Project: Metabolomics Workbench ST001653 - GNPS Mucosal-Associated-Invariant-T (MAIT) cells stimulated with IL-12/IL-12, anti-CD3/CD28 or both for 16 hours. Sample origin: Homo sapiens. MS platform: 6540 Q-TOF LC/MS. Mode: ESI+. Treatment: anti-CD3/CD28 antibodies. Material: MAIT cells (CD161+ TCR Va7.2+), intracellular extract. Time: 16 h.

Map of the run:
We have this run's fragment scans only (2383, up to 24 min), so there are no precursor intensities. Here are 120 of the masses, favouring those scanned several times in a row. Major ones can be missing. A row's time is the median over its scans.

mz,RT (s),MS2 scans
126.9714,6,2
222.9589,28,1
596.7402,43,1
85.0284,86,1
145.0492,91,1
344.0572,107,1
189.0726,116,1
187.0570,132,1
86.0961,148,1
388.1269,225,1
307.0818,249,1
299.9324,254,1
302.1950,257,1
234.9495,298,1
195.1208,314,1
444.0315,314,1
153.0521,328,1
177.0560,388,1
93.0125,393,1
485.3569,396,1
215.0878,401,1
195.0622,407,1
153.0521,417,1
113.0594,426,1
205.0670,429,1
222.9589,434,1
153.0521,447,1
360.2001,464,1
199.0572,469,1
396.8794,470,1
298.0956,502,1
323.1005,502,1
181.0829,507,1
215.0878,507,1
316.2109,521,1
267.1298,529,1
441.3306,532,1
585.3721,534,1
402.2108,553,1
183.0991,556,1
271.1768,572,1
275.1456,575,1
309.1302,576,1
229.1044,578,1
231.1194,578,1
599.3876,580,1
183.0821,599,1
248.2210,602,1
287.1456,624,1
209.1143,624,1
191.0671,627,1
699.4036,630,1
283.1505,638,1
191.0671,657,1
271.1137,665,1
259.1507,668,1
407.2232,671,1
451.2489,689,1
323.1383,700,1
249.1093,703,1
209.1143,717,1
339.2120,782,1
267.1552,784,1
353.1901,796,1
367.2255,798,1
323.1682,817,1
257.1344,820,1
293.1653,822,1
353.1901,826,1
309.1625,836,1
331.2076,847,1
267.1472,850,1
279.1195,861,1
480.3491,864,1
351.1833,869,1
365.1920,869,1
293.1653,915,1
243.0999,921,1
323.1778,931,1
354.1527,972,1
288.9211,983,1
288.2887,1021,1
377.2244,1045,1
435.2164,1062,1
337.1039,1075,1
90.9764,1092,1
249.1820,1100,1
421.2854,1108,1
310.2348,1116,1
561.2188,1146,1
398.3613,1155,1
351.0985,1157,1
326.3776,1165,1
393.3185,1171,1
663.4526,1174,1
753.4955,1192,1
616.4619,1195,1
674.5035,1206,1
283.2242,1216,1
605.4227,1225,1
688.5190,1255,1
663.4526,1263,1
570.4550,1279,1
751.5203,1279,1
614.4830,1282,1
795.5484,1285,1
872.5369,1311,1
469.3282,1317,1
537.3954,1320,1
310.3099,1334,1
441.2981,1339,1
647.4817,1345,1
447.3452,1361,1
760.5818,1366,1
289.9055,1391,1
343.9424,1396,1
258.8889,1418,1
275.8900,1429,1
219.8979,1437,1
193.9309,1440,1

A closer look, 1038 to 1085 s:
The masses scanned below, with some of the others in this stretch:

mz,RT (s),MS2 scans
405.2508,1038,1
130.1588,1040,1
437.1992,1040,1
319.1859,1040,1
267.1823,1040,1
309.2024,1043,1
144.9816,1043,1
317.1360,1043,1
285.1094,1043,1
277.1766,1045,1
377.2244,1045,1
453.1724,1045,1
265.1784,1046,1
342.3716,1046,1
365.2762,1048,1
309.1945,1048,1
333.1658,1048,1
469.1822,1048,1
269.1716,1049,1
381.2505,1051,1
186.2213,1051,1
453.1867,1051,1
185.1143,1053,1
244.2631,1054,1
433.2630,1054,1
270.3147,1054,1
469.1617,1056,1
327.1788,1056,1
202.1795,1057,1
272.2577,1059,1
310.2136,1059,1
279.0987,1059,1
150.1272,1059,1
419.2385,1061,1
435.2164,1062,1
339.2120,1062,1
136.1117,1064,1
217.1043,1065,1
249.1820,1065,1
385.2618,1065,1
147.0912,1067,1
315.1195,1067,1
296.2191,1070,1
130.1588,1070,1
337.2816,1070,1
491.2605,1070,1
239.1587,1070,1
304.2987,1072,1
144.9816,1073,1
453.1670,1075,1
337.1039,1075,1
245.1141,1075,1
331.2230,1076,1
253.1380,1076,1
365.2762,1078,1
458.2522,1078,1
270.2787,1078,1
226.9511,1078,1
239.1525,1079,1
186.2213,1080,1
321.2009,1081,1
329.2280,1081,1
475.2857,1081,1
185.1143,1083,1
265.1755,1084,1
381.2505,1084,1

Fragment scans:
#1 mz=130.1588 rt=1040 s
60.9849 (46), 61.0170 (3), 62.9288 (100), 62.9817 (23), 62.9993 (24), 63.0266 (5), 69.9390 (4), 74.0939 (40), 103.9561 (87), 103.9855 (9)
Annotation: Ion formula probably C8H20N+. A better scan would help confirm this. Some main peaks are unassigned, so the spectrum may be mixed.

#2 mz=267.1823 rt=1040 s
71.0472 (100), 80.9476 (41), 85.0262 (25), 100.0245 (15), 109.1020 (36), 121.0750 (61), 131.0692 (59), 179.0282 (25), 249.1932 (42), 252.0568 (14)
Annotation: No annotation.

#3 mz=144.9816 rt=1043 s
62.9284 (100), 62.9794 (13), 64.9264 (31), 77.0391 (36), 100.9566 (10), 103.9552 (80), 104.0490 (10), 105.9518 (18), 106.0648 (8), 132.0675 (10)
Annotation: Likely inorganic or metal-containing ion. (p = 0.80)

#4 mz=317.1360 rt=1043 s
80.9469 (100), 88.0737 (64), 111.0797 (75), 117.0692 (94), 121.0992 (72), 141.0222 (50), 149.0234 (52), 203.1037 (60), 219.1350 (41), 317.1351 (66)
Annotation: Ion formula probably C16H22NaO5+.

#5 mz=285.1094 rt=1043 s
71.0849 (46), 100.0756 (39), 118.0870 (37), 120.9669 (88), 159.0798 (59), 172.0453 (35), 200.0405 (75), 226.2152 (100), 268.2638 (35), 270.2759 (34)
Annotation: No annotation.

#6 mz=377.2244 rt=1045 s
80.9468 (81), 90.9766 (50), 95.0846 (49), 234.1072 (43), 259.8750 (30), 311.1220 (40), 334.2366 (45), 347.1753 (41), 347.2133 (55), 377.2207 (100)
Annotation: Neutral losses: CH2O to 347.2133.

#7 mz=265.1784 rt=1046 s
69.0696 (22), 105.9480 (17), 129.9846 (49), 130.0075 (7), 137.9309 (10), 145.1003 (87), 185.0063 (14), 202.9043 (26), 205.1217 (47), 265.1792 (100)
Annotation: No annotation.

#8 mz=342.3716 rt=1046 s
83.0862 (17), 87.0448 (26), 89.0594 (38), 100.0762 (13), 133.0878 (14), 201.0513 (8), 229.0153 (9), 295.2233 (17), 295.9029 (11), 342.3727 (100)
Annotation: No annotation.

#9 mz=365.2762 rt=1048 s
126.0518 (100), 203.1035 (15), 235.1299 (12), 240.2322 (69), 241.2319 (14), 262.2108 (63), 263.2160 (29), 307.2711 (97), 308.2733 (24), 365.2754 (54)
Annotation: Likely Lauramidopropyl betaine, CCCCCCCCCCCC(=O)NCCC[N+](C)(C)CC(=O)[O-] or a close isomer (C19H38N2O3, [M+Na]+). (p = 0.88). Class: Carboxylic acids and derivatives. This ion alone may not settle the call.
Fragment ions: 126.0518 = C4H9NNaO2+; 235.1299 = C12H20NaO3+ (C7H18N2 lost); 240.2322 = C15H30NO+ (C4H8NNaO2 lost); 307.2711 = C17H36N2NaO+ (C2H2O2 lost); 365.2754 = C19H38N2NaO3+ precursor

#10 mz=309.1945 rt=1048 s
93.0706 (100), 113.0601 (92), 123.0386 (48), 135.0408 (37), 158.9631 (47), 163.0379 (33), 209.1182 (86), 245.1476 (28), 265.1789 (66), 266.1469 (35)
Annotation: Unknown.

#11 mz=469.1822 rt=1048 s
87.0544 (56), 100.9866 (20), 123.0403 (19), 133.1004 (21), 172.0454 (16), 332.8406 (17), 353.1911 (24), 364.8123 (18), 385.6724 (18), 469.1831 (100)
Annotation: Ion formula probably C24H30NaO8+. A better scan would help confirm this.

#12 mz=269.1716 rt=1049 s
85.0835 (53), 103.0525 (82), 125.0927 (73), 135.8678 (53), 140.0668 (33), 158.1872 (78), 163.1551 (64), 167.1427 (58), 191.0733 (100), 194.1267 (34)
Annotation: No confident match or formula.

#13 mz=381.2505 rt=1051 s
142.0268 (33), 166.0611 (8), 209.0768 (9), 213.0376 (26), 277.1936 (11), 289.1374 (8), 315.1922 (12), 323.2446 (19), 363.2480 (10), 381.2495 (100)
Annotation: Comes out with scan 9, and together they fit one molecule, C19H38N2O3, as [M+Na]+ there and [M+K]+ here. From this scan alone: Unassigned.

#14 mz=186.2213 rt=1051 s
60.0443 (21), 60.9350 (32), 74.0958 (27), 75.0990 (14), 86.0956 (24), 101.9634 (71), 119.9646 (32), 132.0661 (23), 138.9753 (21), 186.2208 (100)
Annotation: Composition C12H28N+; not identified further. Some main peaks are unassigned, so the spectrum may be mixed.

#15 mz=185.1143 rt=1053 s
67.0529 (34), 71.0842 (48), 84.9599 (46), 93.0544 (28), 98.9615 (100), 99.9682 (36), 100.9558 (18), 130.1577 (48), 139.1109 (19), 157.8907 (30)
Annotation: No confident match or formula.

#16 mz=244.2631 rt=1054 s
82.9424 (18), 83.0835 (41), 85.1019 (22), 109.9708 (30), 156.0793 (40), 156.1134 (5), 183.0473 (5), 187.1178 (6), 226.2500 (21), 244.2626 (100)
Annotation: Composition C15H34NO+; not identified further. A better scan would help confirm this.

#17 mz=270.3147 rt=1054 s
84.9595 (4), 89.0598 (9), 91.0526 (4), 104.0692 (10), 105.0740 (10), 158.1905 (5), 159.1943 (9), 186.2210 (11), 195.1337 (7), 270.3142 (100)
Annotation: Composition C18H40N+; not identified further.

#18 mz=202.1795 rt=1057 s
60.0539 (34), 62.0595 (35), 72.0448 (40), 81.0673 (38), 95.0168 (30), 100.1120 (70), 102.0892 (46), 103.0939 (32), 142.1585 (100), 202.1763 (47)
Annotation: Likely formula C11H23NO2 ([M+H]+, ion C11H24NO2+). (p = 0.84).
Fragment ions: 62.0595 = C2H8NO+ (C9H16O lost); 72.0448 = C3H6NO+ (C8H18O lost); 100.1120 = C6H14N+ (C5H10O2 lost); 142.1585 = C9H20N+ (C2H4O2 lost)
Ranked candidates for C11H23NO2 [M+H]+: 4-Hydroxy-1-(2-hydroxyethyl)-2,2,6,6-tetramethylpiperidine, CC1(C)CC(O)CC(C)(C)N1CCO, p=0.12; other, p=0.88

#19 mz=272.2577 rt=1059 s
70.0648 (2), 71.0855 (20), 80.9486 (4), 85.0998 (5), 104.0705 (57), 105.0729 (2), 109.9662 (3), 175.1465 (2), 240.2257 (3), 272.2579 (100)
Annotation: Ion formula probably C16H34NO2+. This ion alone may not settle the call. (p = 0.59).
Fragment ions: 71.0855 = C5H11+; 104.0705 = C4H10NO2+ (C12H24 lost); 272.2579 = C16H34NO2+ precursor

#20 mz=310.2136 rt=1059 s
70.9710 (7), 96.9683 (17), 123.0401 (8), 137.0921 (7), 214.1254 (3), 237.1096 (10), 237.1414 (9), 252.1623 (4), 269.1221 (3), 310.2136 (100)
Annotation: Ion formula probably C16H33KNO2+. This ion alone may not settle the call.

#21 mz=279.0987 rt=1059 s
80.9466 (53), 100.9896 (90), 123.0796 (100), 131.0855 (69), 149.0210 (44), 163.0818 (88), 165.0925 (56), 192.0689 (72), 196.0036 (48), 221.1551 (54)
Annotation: No annotation.

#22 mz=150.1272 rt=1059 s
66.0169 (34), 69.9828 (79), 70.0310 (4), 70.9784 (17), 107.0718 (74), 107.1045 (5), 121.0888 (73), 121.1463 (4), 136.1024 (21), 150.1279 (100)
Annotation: Composition C10H16N+; not identified further.

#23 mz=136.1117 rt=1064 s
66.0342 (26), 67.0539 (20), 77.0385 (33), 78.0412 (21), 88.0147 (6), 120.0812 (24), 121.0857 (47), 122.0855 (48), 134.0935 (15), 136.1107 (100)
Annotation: Composition C9H14N+; not identified further. A better scan would help confirm this.

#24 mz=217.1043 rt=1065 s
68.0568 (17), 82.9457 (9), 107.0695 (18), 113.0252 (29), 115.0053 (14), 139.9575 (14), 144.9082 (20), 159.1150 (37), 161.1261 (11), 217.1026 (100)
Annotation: No confident match or formula.

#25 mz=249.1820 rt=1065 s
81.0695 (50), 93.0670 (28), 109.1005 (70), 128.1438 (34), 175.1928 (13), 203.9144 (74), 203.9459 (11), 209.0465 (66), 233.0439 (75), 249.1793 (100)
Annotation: Unassigned.

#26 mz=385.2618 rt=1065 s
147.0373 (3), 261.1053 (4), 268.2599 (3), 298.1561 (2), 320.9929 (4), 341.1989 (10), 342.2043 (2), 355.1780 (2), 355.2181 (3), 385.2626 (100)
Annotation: [M]+ of C27H33N2, probably Brilliant Green Cation, CCN(CC)c1ccc(C(=C2C=CC(=[N+](CC)CC)C=C2)c2ccccc2)cc1.

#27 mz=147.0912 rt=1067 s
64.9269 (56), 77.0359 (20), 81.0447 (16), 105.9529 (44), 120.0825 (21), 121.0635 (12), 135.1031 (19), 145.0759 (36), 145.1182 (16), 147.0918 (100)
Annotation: Ion formula probably C9H11N2+. Some main peaks are unassigned, so the spectrum may be mixed.

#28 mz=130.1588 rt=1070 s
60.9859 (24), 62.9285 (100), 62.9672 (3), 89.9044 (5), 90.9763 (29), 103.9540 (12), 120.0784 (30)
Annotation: Ion formula probably C8H20N+. Some main peaks are unassigned, so the spectrum may be mixed.

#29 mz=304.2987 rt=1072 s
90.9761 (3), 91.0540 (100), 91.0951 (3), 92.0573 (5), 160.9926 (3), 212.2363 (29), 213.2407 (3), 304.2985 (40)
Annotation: Benzododecinium, CCCCCCCCCCCC[N+](C)(C)Cc1ccccc1 or a close isomer (C21H38N, [M]+). (p = 0.90). Class: Benzene and substituted derivatives. A better scan would help confirm this.
Fragment ions: 91.0540 = C7H7+; 212.2363 = C14H30N+ (C7H8 lost); 304.2985 = C21H38N+ precursor

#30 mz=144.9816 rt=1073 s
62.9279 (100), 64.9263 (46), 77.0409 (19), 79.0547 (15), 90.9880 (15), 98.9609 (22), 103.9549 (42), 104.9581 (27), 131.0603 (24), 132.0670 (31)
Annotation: Likely inorganic or metal-containing ion. (p = 0.80)

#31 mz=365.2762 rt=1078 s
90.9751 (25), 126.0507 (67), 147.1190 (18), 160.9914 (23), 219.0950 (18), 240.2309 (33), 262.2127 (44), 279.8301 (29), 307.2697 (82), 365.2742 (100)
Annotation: Likely Lauramidopropyl betaine, CCCCCCCCCCCC(=O)NCCC[N+](C)(C)CC(=O)[O-] or a close isomer (C19H38N2O3, [M+Na]+).

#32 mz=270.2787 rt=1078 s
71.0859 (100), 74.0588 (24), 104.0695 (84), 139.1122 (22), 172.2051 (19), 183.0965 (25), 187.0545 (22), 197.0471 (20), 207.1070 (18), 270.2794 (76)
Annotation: Likely formula C17H35NO ([M+H]+, ion C17H36NO+).

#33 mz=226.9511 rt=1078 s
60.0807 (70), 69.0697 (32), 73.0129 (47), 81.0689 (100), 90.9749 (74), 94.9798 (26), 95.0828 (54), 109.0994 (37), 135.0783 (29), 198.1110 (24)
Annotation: No confident match or formula.

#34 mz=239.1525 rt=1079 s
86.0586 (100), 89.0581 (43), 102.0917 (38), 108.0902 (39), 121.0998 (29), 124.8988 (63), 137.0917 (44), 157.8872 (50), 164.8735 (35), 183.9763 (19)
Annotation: No confident match or formula.

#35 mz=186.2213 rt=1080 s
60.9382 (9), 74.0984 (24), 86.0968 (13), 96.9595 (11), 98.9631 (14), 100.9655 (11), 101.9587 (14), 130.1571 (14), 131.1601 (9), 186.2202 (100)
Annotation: Composition C12H28N+; not identified further.

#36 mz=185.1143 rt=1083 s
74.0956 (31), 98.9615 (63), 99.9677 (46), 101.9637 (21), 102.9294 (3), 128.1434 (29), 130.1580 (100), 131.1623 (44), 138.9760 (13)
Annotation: Unknown.

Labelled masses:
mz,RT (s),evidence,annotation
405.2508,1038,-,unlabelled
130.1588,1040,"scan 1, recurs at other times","tentatively C8H20N+ (the spectrum may be mixed) (perhaps background, or a peak's tail)"
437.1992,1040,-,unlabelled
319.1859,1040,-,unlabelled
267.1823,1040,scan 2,unlabelled
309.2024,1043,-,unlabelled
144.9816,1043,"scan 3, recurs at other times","probably an inorganic or metal-containing ion (perhaps background, or a peak's tail)"
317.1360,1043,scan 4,tentatively C16H22NaO5+
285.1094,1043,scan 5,unlabelled
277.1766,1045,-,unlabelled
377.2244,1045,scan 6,unlabelled
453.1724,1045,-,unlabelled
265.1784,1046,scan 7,unlabelled
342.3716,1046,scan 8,unlabelled
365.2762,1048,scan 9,"likely Lauramidopropyl betaine or an isomer, C19H38N2O3 [M+Na]+, usually a lab contaminant"
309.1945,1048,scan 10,unlabelled
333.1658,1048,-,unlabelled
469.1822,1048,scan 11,tentatively C24H30NaO8+
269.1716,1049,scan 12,unlabelled
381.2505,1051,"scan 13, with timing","probably [M+K]+ of the molecule that gives 365.2762 (likely Lauramidopropyl betaine or an isomer), usually a lab contaminant"
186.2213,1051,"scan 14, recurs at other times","probably C12H28N+ (the spectrum may be mixed) (perhaps background, or a peak's tail)"
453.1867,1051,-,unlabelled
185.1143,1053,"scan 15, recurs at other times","unlabelled (perhaps background, or a peak's tail)"
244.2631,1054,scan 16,probably C15H34NO+
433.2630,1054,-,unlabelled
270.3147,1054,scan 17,probably C18H40N+
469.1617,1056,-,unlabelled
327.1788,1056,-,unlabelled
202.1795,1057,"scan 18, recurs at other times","probably C11H23NO2 [M+H]+ (perhaps background, or a peak's tail)"
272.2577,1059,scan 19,tentatively C16H34NO2+
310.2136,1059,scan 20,tentatively C16H33KNO2+
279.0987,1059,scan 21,unlabelled
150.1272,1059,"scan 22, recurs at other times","probably C10H16N+ (perhaps background, or a peak's tail)"
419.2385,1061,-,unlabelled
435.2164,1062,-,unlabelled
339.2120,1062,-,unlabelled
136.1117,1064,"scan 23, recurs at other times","probably C9H14N+ (perhaps background, or a peak's tail)"
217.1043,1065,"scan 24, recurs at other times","unlabelled (perhaps background, or a peak's tail)"
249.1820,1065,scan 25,unlabelled
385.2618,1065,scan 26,"likely Brilliant Green Cation, C27H33N2 [M]+, usually a lab contaminant"
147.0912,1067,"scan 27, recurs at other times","tentatively C9H11N2+ (the spectrum may be mixed) (perhaps background, or a peak's tail)"
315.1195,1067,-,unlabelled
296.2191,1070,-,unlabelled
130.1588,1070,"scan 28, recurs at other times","tentatively C8H20N+ (the spectrum may be mixed) (perhaps background, or a peak's tail)"
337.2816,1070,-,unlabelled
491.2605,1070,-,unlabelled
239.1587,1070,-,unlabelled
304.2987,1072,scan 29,"likely Benzododecinium or an isomer, C21H38N [M]+, usually a lab contaminant"
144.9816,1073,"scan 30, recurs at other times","probably an inorganic or metal-containing ion (perhaps background, or a peak's tail)"
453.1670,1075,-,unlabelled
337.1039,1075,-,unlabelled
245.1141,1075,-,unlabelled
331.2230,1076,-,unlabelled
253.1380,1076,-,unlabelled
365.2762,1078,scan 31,"likely Lauramidopropyl betaine or an isomer, C19H38N2O3 [M+Na]+, usually a lab contaminant"
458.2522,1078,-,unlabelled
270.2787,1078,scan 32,probably C17H35NO [M+H]+
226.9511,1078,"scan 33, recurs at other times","unlabelled (perhaps background, or a peak's tail)"
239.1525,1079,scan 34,unlabelled
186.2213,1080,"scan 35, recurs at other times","probably C12H28N+ (perhaps background, or a peak's tail)"
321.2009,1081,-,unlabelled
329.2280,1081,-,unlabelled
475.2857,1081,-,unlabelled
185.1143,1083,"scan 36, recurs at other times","unlabelled (perhaps background, or a peak's tail)"
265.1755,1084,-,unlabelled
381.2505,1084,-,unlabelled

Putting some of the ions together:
- At 1048 s, 2 masses probably come from one molecule, likely Lauramidopropyl betaine or an isomer (C19H38N2O3), usually a lab contaminant: 365.2762 [M+Na]+ and 381.2505 [M+K]+.